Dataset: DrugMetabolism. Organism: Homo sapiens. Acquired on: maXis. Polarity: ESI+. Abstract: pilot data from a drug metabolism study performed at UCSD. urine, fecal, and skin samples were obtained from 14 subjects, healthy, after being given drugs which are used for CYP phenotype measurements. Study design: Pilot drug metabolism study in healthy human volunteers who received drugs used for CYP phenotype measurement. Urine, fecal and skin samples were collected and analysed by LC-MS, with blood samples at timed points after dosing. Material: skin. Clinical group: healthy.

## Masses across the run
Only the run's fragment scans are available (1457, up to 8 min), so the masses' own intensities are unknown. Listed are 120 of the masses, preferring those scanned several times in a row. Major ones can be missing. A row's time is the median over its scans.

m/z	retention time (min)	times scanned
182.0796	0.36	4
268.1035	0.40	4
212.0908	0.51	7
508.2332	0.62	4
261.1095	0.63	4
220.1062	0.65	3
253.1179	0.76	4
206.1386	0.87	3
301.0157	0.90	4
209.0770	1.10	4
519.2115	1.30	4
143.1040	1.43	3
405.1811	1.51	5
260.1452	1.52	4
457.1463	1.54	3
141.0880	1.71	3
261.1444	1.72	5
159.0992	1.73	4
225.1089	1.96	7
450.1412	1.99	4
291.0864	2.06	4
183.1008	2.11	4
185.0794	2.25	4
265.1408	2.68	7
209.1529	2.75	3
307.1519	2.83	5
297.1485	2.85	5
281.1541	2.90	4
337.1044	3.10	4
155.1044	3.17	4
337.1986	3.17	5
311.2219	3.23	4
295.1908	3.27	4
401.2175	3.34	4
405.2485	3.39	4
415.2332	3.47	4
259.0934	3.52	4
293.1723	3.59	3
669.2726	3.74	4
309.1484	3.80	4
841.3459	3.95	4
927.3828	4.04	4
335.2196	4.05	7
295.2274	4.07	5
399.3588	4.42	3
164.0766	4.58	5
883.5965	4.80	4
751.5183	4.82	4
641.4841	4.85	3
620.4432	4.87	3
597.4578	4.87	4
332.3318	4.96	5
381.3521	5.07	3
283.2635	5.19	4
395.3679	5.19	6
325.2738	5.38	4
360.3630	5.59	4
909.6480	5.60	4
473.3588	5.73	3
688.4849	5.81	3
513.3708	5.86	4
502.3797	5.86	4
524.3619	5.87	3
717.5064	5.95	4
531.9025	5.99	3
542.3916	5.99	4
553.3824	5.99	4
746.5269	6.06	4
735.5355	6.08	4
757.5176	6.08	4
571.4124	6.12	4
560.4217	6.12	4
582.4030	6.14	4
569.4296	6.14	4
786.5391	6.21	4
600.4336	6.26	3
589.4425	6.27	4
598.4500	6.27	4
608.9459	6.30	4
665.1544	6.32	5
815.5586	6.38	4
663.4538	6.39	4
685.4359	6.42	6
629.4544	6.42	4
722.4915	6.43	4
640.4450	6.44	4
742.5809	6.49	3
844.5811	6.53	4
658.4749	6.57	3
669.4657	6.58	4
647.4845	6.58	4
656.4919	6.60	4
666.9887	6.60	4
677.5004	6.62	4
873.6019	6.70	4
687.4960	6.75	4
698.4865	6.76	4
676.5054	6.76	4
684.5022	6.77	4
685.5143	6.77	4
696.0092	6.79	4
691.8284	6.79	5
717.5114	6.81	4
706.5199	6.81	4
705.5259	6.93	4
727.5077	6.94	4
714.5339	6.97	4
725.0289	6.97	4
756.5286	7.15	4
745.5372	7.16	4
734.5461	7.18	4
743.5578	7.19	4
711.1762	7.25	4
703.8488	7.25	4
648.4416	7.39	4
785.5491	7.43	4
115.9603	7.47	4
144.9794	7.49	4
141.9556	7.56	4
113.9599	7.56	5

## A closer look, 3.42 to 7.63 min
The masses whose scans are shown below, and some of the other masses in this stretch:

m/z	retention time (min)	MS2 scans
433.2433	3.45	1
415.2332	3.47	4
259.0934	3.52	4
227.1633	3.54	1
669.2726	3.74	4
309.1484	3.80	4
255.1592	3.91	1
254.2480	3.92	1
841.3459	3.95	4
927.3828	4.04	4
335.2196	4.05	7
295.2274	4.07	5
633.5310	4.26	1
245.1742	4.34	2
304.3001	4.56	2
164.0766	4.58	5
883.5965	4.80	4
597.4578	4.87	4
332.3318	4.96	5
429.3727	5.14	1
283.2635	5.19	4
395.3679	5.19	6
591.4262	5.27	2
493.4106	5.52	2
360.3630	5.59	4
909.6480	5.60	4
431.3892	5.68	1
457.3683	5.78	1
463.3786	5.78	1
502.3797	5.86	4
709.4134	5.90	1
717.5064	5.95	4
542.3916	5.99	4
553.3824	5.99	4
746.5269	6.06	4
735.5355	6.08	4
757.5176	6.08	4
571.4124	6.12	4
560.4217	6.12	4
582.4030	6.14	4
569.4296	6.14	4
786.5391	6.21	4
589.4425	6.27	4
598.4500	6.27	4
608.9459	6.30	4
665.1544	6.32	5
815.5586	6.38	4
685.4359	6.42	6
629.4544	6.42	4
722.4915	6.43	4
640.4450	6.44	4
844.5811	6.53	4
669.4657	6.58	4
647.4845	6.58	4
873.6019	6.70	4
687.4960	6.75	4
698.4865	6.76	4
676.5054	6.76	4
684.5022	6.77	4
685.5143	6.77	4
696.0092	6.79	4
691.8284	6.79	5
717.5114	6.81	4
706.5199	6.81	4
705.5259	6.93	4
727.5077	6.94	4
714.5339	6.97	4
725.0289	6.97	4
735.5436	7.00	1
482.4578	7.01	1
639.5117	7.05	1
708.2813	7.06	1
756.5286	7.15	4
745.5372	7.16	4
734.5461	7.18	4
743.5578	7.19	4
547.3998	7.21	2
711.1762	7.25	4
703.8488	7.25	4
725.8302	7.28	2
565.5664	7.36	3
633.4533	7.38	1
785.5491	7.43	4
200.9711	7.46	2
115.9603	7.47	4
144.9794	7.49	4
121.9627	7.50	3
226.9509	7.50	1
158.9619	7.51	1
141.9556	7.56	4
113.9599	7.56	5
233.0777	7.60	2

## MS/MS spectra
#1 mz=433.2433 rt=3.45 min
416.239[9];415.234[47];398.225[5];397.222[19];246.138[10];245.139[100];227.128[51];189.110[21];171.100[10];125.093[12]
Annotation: Tentative composition C21H37O9+.
Fragment ions:
- 171.100: C9H15O3+
- 189.110: C9H17O4+
- 227.128: C12H19O4+
- 245.139: C12H21O5+ (C9H16O4 lost)
- 397.222: C21H33O7+ (2 H2O lost)
- 415.234: C21H35O8+ (H2O lost)

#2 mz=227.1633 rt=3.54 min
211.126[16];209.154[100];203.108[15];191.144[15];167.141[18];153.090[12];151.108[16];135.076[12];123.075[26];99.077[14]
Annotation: Ion formula C13H23O3+; adduct and structure open. (p = 0.97).
Fragment ions:
- 153.090: C9H13O2+ (C4H10O lost)
- 167.141: C11H19O+ (C2H4O2 lost)
- 191.144: C13H19O+ (2 H2O lost)
- 209.154: C13H21O2+ (H2O lost)

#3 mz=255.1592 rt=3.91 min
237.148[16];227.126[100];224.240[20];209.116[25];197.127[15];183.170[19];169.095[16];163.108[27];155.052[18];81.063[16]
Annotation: Tentative composition C14H23O4+.

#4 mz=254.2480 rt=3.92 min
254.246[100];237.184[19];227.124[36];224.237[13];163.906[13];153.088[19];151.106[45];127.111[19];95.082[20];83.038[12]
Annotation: Tentative composition C16H32NO+. This ion alone may not settle the call. Much of the strong signal is not assigned to this ion.

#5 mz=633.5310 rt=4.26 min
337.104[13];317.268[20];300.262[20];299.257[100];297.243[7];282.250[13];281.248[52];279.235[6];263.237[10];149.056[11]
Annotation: Ion formula C36H73O8+; adduct and structure open. (p = 1.00). Likely class: Fatty Acyls.
Fragment ions:
- 263.237: C18H31O+
- 281.248: C18H33O2+
- 297.243: C18H33O3+
- 299.257: C18H35O3+
- 317.268: C18H37O4+

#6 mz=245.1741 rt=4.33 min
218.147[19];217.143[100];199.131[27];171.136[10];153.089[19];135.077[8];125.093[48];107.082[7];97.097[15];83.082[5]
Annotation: Diethyl azelate, C13H24O4, [M+H]+, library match (level 2). SMILES CCOC(=O)CCCCCCCC(=O)OCC Stereochemistry is not determined. Compound class: Lipids and lipid-like molecules / Fatty Acyls.
Fragment ions:
- 171.136: C10H19O2+ from *CCCCCCCC(=O)OCC
- 199.131: C11H19O3+ (C2H6O lost)
- 217.143: C11H21O4+ (C2H4 lost)

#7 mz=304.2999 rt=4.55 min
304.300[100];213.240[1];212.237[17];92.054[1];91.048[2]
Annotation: [M]+ of C21H38N: Benzododecinium, CCCCCCCCCCCC[N+](C)(C)Cc1ccccc1, or an isomer much like it. (p = 0.94). Likely class: Benzene and substituted derivatives.
Fragment ions:
- 212.237: C14H30N+ (C7H8 lost)
- 304.300: precursor

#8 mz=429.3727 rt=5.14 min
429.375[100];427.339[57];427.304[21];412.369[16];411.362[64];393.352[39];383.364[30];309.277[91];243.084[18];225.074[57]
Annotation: Ion formula C29H49O2+; adduct and structure open. (p = 0.93).
Fragment ions:
- 309.277: C20H37O2+ (C9H12 lost)
- 383.364: C28H47+ (CH2O2 lost)
- 393.352: C29H45+ (2 H2O lost)
- 411.362: C29H47O+ (H2O lost)
- 429.375: precursor

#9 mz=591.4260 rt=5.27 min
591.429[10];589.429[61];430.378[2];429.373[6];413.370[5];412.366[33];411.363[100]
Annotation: Likely formula C35H58O7 ([M+H]+, ion C35H59O7+). (p = 0.95).
Candidates for C35H58O7 [M+H]+, with the chance of each:
- CCC(CCC(C)C1CCC2C3C(=O)C=C4CC(OC5OC(CO)C(O)C(O)C5O)CCC4(C)C3CCC12C)C(C)C 0.47
- something else 0.53
Fragment ions:
- 411.363: C29H47O+ (C6H12O6 lost)
- 429.373: C29H49O2+ (C6H10O5 lost)
- 591.429: precursor

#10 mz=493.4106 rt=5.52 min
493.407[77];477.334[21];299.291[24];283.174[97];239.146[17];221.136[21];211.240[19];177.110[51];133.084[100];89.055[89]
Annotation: Likely formula C27H56O7 ([M+H]+, ion C27H57O7+). (p = 0.95). Likely class: Organooxygen compounds.
Candidates for C27H56O7 [M+H]+, with the chance of each:
- CCCCCCCCCCCCCCCOCCOCCOCCOCCOCCOCCO 0.45
- CC(C)CCCC(C)CCCC(C)CCOCCOCCOCCOCCOCCOCCO 0.04
- something else 0.51
Fragment ions:
- 211.240: C15H31+
- 239.146: C10H23O6+
- 283.174: C12H27O7+
- 299.291: C19H39O2+ (C8H18O5 lost)
- 493.407: precursor

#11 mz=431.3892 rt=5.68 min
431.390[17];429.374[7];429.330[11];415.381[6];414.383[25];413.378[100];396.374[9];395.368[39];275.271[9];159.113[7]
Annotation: Ion formula C29H51O2+; adduct and structure open. (p = 0.96).
Fragment ions:
- 275.271: C20H35+ (C9H16O2 lost)
- 395.368: C29H47+ (2 H2O lost)
- 413.378: C29H49O+ (H2O lost)
- 431.390: precursor

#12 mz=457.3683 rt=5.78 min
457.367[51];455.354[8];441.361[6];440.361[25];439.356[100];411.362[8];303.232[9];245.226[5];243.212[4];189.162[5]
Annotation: Ion formula C30H49O3+; adduct and structure open. (p = 1.00).
Fragment ions:
- 189.162: C14H21+
- 243.212: C18H27+
- 245.226: C18H29+
- 303.232: C20H31O2+ (C10H18O lost)
- 411.362: C29H47O+ (CH2O2 lost)
- 439.356: C30H47O2+ (H2O lost)
- 457.367: precursor

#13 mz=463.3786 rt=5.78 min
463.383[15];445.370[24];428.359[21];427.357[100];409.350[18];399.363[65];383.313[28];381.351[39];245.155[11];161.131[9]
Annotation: Ion formula C29H51O4+; adduct and structure open. (p = 0.99). Likely class: Steroids and steroid derivatives.
Fragment ions:
- 161.131: C12H17+
- 245.155: C16H21O2+
- 381.351: C28H45+
- 383.313: C23H43O4+ (C6H8 lost)
- 399.363: C28H47O+ (CH2O2 + H2O lost)
- 427.357: C29H47O2+ (2 H2O lost)
- 445.370: C29H49O3+ (H2O lost)

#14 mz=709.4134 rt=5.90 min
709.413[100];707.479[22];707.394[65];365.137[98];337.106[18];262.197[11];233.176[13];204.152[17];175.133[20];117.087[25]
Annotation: Level 4: C41H51F2N8O+.
Fragment ions:
- 175.133: C7H16FN4+
- 204.152: C9H19FN3O+
- 337.106: C21H13N4O+
- 365.137: C23H17N4O+
- 709.413: precursor

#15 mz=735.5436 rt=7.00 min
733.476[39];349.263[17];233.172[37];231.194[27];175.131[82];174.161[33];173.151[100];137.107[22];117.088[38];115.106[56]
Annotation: Low-mass fragments fit 174.161 C8H20N3O+, 137.107 C8H13N2+. Formula: undetermined. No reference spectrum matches.

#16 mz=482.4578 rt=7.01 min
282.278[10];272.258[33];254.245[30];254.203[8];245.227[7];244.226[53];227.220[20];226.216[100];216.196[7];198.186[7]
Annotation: Likely formula C30H59NO3 ([M+H]+, ion C30H60NO3+). (p = 0.93). Likely class: Fatty Acyls.
Candidates for C30H59NO3 [M+H]+, with the chance of each:
- CCCCCCCCCCCCCCCC(=O)OCCNC(=O)CCCCCCCCCCC (in silico) 0.16
- something else 0.84
Fragment ions:
- 198.186: C12H24NO+
- 216.196: C12H26NO2+
- 226.216: C14H28NO+
- 244.226: C14H30NO2+
- 254.245: C16H32NO+
- 272.258: C16H34NO2+
- 282.278: C18H36NO+

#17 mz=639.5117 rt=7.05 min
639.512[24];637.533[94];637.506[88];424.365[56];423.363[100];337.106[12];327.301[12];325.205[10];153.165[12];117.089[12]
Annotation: Low-mass fragments fit 153.165 C11H21+. Formula: undetermined. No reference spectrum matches.

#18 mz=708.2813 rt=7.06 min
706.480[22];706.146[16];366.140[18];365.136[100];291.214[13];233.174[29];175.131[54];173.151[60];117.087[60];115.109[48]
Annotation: Formula: undetermined. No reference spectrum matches.

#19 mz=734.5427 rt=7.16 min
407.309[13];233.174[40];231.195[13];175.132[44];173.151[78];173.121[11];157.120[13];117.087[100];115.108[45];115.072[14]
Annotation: Formula: undetermined. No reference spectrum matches.

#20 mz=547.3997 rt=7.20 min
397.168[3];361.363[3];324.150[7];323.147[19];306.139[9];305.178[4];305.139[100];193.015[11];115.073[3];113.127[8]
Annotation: Likely formula C33H54O6 ([M+H]+, ion C33H55O6+). (p = 0.93). Likely class: Benzene and substituted derivatives.
Fragment ions:
- 305.139: C17H21O5+
- 323.147: C17H23O6+

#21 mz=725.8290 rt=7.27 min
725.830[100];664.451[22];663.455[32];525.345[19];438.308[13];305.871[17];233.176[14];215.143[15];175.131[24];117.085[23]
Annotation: Formula: undetermined. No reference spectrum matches.

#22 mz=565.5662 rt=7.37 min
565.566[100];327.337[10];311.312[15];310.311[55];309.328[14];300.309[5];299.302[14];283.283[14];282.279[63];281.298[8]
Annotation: [M+H]+ of C36H72N2O2; probably N-[2-(hexadecanoylamino)ethyl]octadecanamide, CCCCCCCCCCCCCCCCCC(=O)NCCNC(=O)CCCCCCCCCCCCCCC or a near isomer. (p = 0.72).
Fragment ions:
- 282.279: C18H36NO+
- 299.302: C18H39N2O+
- 309.328: C20H41N2+
- 310.311: C20H40NO+
- 327.337: C20H43N2O+
- 565.566: precursor

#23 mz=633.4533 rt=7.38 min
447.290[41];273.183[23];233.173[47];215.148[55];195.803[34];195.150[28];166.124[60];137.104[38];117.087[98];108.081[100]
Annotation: Low-mass fragments fit 108.081 C7H10N+. Formula: undetermined. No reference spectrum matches.

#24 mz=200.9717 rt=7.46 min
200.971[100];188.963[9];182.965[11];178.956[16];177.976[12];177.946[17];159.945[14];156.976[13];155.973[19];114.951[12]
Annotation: Likely inorganic or metal-containing ion. This scan alone may not settle the call. (p = 0.78)

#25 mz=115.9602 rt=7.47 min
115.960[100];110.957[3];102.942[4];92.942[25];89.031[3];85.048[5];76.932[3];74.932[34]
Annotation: Likely inorganic or metal-containing ion. (p = 0.80)

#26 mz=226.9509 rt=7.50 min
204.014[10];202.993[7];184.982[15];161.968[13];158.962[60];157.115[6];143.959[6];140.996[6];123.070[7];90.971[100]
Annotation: Likely salt cluster ion. (p = 0.80)

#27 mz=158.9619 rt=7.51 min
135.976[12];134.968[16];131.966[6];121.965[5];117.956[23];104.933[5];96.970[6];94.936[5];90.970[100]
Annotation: Likely salt cluster ion. (p = 0.80)

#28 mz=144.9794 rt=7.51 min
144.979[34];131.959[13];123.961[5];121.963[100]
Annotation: Likely inorganic or metal-containing ion. This scan alone may not settle the call. (p = 0.69)

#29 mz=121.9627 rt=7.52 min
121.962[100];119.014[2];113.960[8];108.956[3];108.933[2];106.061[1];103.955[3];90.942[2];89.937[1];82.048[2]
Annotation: Likely inorganic or metal-containing ion. This scan alone may not settle the call. (p = 0.78)

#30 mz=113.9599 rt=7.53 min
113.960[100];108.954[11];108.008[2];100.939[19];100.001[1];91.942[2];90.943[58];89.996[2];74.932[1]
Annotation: Likely inorganic or metal-containing ion. (p = 0.80)

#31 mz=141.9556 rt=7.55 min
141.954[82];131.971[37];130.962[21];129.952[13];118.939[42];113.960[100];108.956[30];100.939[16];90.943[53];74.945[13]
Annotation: Likely inorganic or metal-containing ion. (p = 0.80)

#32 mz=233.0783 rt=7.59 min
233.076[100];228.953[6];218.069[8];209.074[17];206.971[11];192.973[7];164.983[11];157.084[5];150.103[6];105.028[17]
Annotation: Formula: undetermined. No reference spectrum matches.

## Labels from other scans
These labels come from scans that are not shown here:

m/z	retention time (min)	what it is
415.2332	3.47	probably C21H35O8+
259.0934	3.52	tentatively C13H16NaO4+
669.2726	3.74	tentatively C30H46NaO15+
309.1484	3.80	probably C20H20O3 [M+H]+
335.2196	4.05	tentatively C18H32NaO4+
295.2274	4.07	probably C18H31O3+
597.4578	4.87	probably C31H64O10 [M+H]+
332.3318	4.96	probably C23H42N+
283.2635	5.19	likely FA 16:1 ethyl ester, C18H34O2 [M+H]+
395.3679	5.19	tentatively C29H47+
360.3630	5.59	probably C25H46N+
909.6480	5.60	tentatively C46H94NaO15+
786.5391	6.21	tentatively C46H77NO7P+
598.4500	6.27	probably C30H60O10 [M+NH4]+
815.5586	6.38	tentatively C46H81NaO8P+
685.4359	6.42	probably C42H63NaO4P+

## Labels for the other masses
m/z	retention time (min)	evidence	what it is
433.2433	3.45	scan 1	tentatively C21H37O9+
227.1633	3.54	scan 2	C13H23O3+
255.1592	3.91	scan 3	tentatively C14H23O4+
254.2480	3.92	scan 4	tentatively C16H32NO+ (the spectrum may be mixed)
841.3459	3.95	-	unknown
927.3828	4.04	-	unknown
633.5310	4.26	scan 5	C36H73O8+
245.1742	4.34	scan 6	putatively Diethyl azelate, C13H24O4 [M+H]+, usually a lab contaminant
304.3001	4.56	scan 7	Benzododecinium or an isomer, C21H38N [M]+, usually a lab contaminant
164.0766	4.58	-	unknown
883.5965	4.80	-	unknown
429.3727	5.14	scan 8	C29H49O2+
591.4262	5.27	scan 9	probably C35H58O7 [M+H]+
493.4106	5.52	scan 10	probably C27H56O7 [M+H]+, in a PEG-type series, so probably a contaminant
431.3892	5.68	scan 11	C29H51O2+
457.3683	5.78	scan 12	C30H49O3+
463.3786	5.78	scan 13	C29H51O4+
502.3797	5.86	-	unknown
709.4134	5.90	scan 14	C41H51F2N8O+
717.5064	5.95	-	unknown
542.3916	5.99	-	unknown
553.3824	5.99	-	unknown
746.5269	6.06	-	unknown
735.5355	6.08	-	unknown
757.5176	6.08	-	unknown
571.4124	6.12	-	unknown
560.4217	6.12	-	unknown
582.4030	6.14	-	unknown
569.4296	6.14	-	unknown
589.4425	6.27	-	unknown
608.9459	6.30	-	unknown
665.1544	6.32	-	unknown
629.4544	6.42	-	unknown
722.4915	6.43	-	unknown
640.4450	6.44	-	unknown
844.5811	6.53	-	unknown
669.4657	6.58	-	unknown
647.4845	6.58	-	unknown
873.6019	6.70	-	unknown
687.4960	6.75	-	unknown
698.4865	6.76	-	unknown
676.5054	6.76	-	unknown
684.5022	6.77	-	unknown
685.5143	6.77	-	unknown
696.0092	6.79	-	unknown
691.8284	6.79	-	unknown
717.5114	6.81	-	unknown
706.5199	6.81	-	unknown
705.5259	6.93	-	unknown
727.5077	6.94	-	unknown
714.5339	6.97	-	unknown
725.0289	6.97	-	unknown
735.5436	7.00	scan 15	unknown
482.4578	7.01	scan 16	probably C30H59NO3 [M+H]+
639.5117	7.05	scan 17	unknown
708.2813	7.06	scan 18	unknown
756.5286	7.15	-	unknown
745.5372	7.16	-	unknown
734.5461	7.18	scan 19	unknown
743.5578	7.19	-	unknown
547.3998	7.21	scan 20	probably C33H54O6 [M+H]+
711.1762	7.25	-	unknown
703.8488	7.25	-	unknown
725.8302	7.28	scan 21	unknown
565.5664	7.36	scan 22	likely N-[2-(hexadecanoylamino)ethyl]octadecanamide or an isomer, C36H72N2O2 [M+H]+, usually a lab contaminant
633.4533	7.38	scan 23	unknown
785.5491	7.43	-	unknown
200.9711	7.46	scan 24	probably an inorganic or metal-containing ion
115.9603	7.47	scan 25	probably an inorganic or metal-containing ion
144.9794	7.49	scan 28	probably an inorganic or metal-containing ion
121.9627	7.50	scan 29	probably an inorganic or metal-containing ion
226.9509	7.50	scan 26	probably a salt cluster ion
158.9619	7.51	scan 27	probably a salt cluster ion
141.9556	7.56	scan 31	probably an inorganic or metal-containing ion
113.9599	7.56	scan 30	probably an inorganic or metal-containing ion
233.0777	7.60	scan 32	unknown